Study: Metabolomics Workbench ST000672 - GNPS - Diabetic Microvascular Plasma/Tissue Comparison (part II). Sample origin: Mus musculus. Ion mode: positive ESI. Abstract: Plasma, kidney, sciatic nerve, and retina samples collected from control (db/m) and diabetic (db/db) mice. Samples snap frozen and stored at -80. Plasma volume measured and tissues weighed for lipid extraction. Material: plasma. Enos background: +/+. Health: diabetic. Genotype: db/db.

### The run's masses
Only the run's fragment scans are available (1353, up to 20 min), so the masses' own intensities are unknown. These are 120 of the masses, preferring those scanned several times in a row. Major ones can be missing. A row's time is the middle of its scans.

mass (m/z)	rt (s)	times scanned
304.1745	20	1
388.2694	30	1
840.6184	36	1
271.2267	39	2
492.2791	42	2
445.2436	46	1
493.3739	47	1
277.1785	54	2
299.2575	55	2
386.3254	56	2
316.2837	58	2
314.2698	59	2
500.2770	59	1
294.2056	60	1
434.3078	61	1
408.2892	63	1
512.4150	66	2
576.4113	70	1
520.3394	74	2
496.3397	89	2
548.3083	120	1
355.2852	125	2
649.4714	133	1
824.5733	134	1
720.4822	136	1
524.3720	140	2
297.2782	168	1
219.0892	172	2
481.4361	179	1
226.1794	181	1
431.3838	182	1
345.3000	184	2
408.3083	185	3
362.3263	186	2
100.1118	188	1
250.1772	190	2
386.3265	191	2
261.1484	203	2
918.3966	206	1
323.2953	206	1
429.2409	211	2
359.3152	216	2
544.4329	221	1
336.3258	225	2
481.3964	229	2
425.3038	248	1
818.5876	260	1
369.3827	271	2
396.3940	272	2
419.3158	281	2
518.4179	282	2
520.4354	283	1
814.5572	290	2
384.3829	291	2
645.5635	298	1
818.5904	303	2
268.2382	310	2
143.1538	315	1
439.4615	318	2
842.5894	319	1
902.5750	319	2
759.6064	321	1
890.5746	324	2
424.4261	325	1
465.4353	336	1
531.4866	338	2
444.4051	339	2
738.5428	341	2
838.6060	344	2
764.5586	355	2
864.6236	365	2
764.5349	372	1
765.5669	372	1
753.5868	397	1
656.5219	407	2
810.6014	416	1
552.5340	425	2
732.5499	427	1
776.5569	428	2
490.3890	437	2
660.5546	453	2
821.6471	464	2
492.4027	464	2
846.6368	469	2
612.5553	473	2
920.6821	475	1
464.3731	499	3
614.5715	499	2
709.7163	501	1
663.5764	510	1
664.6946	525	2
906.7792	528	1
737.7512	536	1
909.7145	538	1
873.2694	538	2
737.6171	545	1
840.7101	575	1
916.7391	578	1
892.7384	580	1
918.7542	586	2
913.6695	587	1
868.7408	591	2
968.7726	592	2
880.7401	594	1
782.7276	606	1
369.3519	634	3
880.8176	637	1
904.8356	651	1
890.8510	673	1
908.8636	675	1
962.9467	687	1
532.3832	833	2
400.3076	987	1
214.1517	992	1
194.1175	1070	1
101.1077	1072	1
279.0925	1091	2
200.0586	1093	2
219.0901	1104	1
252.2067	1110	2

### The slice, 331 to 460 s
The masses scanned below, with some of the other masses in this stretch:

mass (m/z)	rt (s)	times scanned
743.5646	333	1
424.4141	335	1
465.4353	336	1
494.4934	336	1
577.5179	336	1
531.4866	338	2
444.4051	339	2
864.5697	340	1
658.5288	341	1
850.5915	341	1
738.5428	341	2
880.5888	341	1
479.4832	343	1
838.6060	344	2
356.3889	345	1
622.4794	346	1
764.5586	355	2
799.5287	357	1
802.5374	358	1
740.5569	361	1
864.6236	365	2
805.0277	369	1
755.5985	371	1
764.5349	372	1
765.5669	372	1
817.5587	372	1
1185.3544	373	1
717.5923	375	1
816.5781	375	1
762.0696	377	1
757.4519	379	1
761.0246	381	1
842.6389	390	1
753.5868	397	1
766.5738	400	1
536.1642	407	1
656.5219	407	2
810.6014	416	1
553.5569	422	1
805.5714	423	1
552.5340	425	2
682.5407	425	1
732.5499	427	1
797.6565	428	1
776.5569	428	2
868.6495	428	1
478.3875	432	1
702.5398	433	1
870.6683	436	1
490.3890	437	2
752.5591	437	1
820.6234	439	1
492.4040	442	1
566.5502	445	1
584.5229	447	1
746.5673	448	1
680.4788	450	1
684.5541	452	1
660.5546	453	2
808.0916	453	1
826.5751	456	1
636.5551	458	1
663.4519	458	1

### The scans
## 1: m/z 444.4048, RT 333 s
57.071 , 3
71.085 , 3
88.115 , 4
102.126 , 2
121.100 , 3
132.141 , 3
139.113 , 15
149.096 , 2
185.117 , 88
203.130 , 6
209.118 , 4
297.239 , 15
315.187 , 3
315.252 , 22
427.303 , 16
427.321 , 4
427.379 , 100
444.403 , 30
Composition C26H54NO4+; not identified further.
Annotated peaks: 444.403 C26H54NO4+ precursor | 427.379 C26H51O4+ | 315.252 C18H35O4+ | 185.117 C10H17O3+ | 139.113 C9H15O+

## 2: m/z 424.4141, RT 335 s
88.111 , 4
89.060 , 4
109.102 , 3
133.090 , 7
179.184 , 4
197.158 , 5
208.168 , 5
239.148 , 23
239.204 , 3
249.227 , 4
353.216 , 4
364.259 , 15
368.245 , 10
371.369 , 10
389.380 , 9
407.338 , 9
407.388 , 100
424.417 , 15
Tentative composition C27H54NO2+.
Annotated peaks: 424.417 C27H54NO2+ precursor | 407.388 C27H51O2+ | 389.380 C27H49O+ | 371.369 C27H47+ | 88.111 C5H14N+

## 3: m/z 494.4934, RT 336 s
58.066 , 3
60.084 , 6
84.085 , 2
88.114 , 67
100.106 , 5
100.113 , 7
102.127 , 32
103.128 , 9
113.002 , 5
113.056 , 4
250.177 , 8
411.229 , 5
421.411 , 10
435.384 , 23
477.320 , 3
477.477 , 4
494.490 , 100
Small ions: 102.127 C6H16N+, 100.113 C6H14N+.

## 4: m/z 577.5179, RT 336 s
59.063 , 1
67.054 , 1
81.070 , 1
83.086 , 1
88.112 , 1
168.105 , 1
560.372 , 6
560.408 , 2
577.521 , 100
Tentative composition C37H69O4+.

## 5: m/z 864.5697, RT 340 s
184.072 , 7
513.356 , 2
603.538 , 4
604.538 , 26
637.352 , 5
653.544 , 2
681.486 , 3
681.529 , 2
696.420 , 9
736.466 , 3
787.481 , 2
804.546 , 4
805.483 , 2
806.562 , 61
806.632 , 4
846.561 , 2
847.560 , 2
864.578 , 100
Tentative composition C48H81NO10P+. The selected precursor is its M+2 isotope peak.

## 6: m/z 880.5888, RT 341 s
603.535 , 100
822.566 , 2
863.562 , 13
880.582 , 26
C45H87NO13P+; most likely C45H83O13P as [M+NH4]+. No structure assigned.
Annotated peaks: 863.562 C45H84O13P+ | 603.535 C39H71O4+

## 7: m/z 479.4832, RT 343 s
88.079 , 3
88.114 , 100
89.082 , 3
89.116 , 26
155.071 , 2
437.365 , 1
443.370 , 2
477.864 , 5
Tentative composition C32H63O2+. Another ion of the same compound would help confirm this. Some main peaks are unassigned, so the spectrum may be mixed.

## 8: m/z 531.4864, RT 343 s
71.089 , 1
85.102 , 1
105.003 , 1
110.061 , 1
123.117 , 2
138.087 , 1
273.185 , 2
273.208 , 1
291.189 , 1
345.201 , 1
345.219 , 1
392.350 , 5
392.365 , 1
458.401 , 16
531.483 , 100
Small ions: 123.117 C9H15+, 85.102 C6H13+.

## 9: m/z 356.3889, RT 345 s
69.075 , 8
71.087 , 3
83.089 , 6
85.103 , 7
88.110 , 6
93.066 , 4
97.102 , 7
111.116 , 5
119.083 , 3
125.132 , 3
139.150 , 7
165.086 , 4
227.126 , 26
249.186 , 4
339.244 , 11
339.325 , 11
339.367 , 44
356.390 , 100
Small ions: 125.132 C9H17+, 97.102 C7H13+.

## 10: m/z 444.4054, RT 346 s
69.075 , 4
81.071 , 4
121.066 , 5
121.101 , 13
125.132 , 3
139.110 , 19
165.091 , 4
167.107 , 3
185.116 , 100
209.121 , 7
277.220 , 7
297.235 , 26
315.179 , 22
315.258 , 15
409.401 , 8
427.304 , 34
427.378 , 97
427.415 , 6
Composition C26H54NO4+; not identified further. A better scan would help confirm this.

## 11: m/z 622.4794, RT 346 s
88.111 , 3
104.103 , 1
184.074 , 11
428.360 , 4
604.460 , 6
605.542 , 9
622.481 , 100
Likely the lipid PC O-25:0 (C33H68NO7P, [M+H]+).

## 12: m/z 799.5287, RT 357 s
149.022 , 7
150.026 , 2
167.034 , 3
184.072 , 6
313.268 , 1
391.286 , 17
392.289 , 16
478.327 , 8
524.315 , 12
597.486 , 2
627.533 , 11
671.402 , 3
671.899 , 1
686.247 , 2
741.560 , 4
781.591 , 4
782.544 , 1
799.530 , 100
Tentatively the lipid PS 36:5 (C42H72NO10P, [M+NH4]+). A better scan would help confirm this.
Annotated peaks: 799.530 C42H76N2O10P+ precursor | 671.402 C34H60N2O9P+ | 524.315 C28H47NO6P+ | 167.034 C8H7O4+

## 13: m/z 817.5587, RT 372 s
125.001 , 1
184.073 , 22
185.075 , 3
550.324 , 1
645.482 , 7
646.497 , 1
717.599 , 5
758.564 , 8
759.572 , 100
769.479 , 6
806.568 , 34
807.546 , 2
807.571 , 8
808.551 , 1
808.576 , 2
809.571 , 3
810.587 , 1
Tentative composition C45H80NNaO8P+. The selected precursor is its M+1 isotope peak.

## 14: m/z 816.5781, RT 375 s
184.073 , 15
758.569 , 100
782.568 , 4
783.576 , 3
Tentatively the lipid PS 38:2 (C44H82NO10P, [M+H]+). A better scan would help confirm this.
Annotated peaks: 758.569 C42H81NO8P+ | 184.073 C5H15NO4P+

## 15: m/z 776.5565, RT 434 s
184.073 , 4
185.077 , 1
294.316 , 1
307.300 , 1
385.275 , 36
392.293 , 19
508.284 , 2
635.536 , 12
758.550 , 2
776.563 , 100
Composition C45H79NO7P+; not identified further.
Annotated peaks: 776.563 C45H79NO7P+ precursor | 758.550 C45H77NO6P+ | 508.284 C27H43NO6P+ | 307.300 C21H39O+ | 184.073 C5H15NO4P+

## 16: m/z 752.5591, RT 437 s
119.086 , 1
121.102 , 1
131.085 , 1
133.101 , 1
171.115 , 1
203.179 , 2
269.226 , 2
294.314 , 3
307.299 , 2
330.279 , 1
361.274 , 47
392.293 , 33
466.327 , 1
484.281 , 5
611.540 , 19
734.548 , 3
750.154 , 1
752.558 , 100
[M+H]+ of PE O-38:5, C43H78NO7P.
Annotated peaks: 752.558 C43H79NO7P+ precursor | 734.548 C43H77NO6P+ | 611.540 C41H71O3+ | 484.281 C25H43NO6P+ | 392.293 C20H43NO4P+ | 361.274 C23H37O3+ | 307.299 C21H39O+ | 269.226 C20H29+ | 203.179 C15H23+

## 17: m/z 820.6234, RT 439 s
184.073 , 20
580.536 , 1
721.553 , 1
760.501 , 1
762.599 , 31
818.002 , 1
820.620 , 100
Level 3: PC O-40:6 | C48H86NO7P | [M+H]+.
Annotated peaks: 820.620 C48H87NO7P+ precursor | 184.073 C5H15NO4P+

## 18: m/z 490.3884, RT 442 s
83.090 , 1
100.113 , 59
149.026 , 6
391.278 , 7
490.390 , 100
Tentative composition C30H52NO4+. A better scan would help confirm this.
Annotated peaks: 490.390 C30H52NO4+ precursor | 100.113 C6H14N+

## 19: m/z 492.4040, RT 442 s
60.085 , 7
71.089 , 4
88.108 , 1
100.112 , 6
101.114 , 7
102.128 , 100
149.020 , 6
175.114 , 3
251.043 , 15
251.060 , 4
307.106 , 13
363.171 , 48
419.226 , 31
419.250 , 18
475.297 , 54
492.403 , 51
Tentative composition C30H54NO4+. This spectrum alone may not be enough to confirm it.

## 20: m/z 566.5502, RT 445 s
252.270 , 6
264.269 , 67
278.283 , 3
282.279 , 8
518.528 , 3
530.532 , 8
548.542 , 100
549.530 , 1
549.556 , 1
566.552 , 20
Lipid: Cer 18:1;O2/18:0 (C36H71NO3, [M+H]+).
Annotated peaks: 566.552 C36H72NO3+ precursor | 548.542 C36H70NO2+ | 530.532 C36H68NO+ | 282.279 C18H36NO+ | 264.269 C18H34N+ | 252.270 C17H34N+

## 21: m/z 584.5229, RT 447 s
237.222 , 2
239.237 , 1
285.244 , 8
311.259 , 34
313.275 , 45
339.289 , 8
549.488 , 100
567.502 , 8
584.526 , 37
The fragments point to diacylglycerol: DG 16:0_16:1, C35H66O5, [M+NH4]+.
Annotated peaks: 584.526 C35H70NO5+ precursor | 567.502 C35H67O5+ | 549.488 C35H65O4+ | 339.289 C21H39O3+ | 313.275 C19H37O3+ | 311.259 C19H35O3+ | 285.244 C17H33O3+

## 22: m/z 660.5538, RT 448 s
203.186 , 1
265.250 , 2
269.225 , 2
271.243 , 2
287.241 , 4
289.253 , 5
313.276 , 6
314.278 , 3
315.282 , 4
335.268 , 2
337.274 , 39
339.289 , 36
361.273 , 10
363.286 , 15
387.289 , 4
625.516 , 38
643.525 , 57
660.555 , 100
Level 3: DG 38:5 | C41H70O5 | [M+NH4]+.
Annotated peaks: 660.555 C41H74NO5+ precursor | 625.516 C41H69O4+ | 387.289 C25H39O3+ | 361.273 C23H37O3+ | 339.289 C21H39O3+ | 337.274 C21H37O3+ | 313.276 C19H37O3+ | 289.253 C20H33O+

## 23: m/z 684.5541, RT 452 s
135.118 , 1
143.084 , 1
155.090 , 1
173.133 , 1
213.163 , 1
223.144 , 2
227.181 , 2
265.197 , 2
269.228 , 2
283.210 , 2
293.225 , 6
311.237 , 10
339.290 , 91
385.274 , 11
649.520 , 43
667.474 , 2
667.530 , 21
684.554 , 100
Fragments are those of a diacylglycerol. Mass fits DG 18:1_22:6, C43H70O5, as [M+NH4]+.
Annotated peaks: 684.554 C43H74NO5+ precursor | 667.530 C43H71O5+ | 649.520 C43H69O4+ | 385.274 C25H37O3+ | 339.290 C21H39O3+ | 311.237 C22H31O+

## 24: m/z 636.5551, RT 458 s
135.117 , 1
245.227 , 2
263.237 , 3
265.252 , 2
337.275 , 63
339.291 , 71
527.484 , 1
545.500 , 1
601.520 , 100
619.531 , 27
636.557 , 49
Lipid: DG 18:1_18:2 (C39H70O5, [M+NH4]+).
Annotated peaks: 636.557 C39H74NO5+ precursor | 619.531 C39H71O5+ | 601.520 C39H69O4+ | 339.291 C21H39O3+ | 337.275 C21H37O3+

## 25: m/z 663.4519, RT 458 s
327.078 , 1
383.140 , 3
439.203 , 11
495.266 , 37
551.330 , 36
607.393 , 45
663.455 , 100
C42H63O4P, seen as [M+H]+. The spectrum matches Tris(2,4-di-tert-butylphenyl)phosphate, CC(C)(C)c1ccc(OP(=O)(Oc2ccc(C(C)(C)C)cc2C(C)(C)C)Oc2ccc(C(C)(C)C)cc2C(C)(C)C)c(C(C)(C)C)c1 (MSI level 2).
Annotated peaks: 663.455 C42H64O4P+ precursor | 607.393 C38H56O4P+ | 551.330 C34H48O4P+ | 495.266 C30H40O4P+ | 439.203 C26H32O4P+ | 383.140 C22H24O4P+

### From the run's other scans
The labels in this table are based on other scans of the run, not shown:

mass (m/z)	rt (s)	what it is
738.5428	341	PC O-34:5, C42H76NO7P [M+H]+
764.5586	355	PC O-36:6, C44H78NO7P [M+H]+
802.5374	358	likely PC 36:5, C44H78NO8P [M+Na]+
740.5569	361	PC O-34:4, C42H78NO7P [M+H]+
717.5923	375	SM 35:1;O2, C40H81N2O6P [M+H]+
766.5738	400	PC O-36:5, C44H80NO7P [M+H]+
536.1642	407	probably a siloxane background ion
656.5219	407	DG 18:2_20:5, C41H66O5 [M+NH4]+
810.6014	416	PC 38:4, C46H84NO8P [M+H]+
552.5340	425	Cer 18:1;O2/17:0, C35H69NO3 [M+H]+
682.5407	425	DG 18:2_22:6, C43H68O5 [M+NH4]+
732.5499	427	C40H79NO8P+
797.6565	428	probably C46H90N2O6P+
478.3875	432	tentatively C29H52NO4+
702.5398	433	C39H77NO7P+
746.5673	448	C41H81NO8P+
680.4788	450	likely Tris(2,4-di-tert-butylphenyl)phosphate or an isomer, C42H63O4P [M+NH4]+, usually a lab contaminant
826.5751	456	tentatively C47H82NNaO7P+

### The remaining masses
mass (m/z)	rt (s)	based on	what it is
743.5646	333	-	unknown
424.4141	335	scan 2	tentatively C27H54NO2+
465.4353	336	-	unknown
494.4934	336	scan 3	unknown
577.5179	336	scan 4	tentatively C37H69O4+
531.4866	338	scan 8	unknown
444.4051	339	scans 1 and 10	C26H54NO4+
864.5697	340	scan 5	perhaps an isotope peak of C48H81NO10P+
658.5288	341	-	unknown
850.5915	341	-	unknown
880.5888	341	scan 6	probably C45H83O13P [M+NH4]+
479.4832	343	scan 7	tentatively C32H63O2+ (the spectrum may be mixed)
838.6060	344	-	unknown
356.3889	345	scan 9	unknown
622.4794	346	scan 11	likely PC O-25:0, C33H68NO7P [M+H]+
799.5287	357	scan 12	tentatively PS 36:5, C42H72NO10P [M+NH4]+
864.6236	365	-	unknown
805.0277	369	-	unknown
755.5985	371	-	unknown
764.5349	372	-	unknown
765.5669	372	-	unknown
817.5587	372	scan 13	perhaps an isotope peak of C45H80NNaO8P+
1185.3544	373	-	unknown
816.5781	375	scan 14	tentatively PS 38:2, C44H82NO10P [M+H]+
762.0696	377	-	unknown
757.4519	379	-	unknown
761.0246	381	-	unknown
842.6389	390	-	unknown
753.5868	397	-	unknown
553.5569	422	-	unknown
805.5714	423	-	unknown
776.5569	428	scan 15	C45H79NO7P+
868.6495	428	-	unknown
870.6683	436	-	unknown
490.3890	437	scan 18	tentatively C30H52NO4+
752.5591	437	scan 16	PE O-38:5, C43H78NO7P [M+H]+
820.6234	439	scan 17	PC O-40:6, C48H86NO7P [M+H]+
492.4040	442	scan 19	tentatively C30H54NO4+
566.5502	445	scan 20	Cer 18:1;O2/18:0, C36H71NO3 [M+H]+
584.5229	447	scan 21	DG 16:0_16:1, C35H66O5 [M+NH4]+
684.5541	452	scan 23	DG 18:1_22:6, C43H70O5 [M+NH4]+
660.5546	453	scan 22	DG 38:5, C41H70O5 [M+NH4]+
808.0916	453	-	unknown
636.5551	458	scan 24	DG 18:1_18:2, C39H70O5 [M+NH4]+
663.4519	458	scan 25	putatively Tris(2,4-di-tert-butylphenyl)phosphate, C42H63O4P [M+H]+, usually a lab contaminant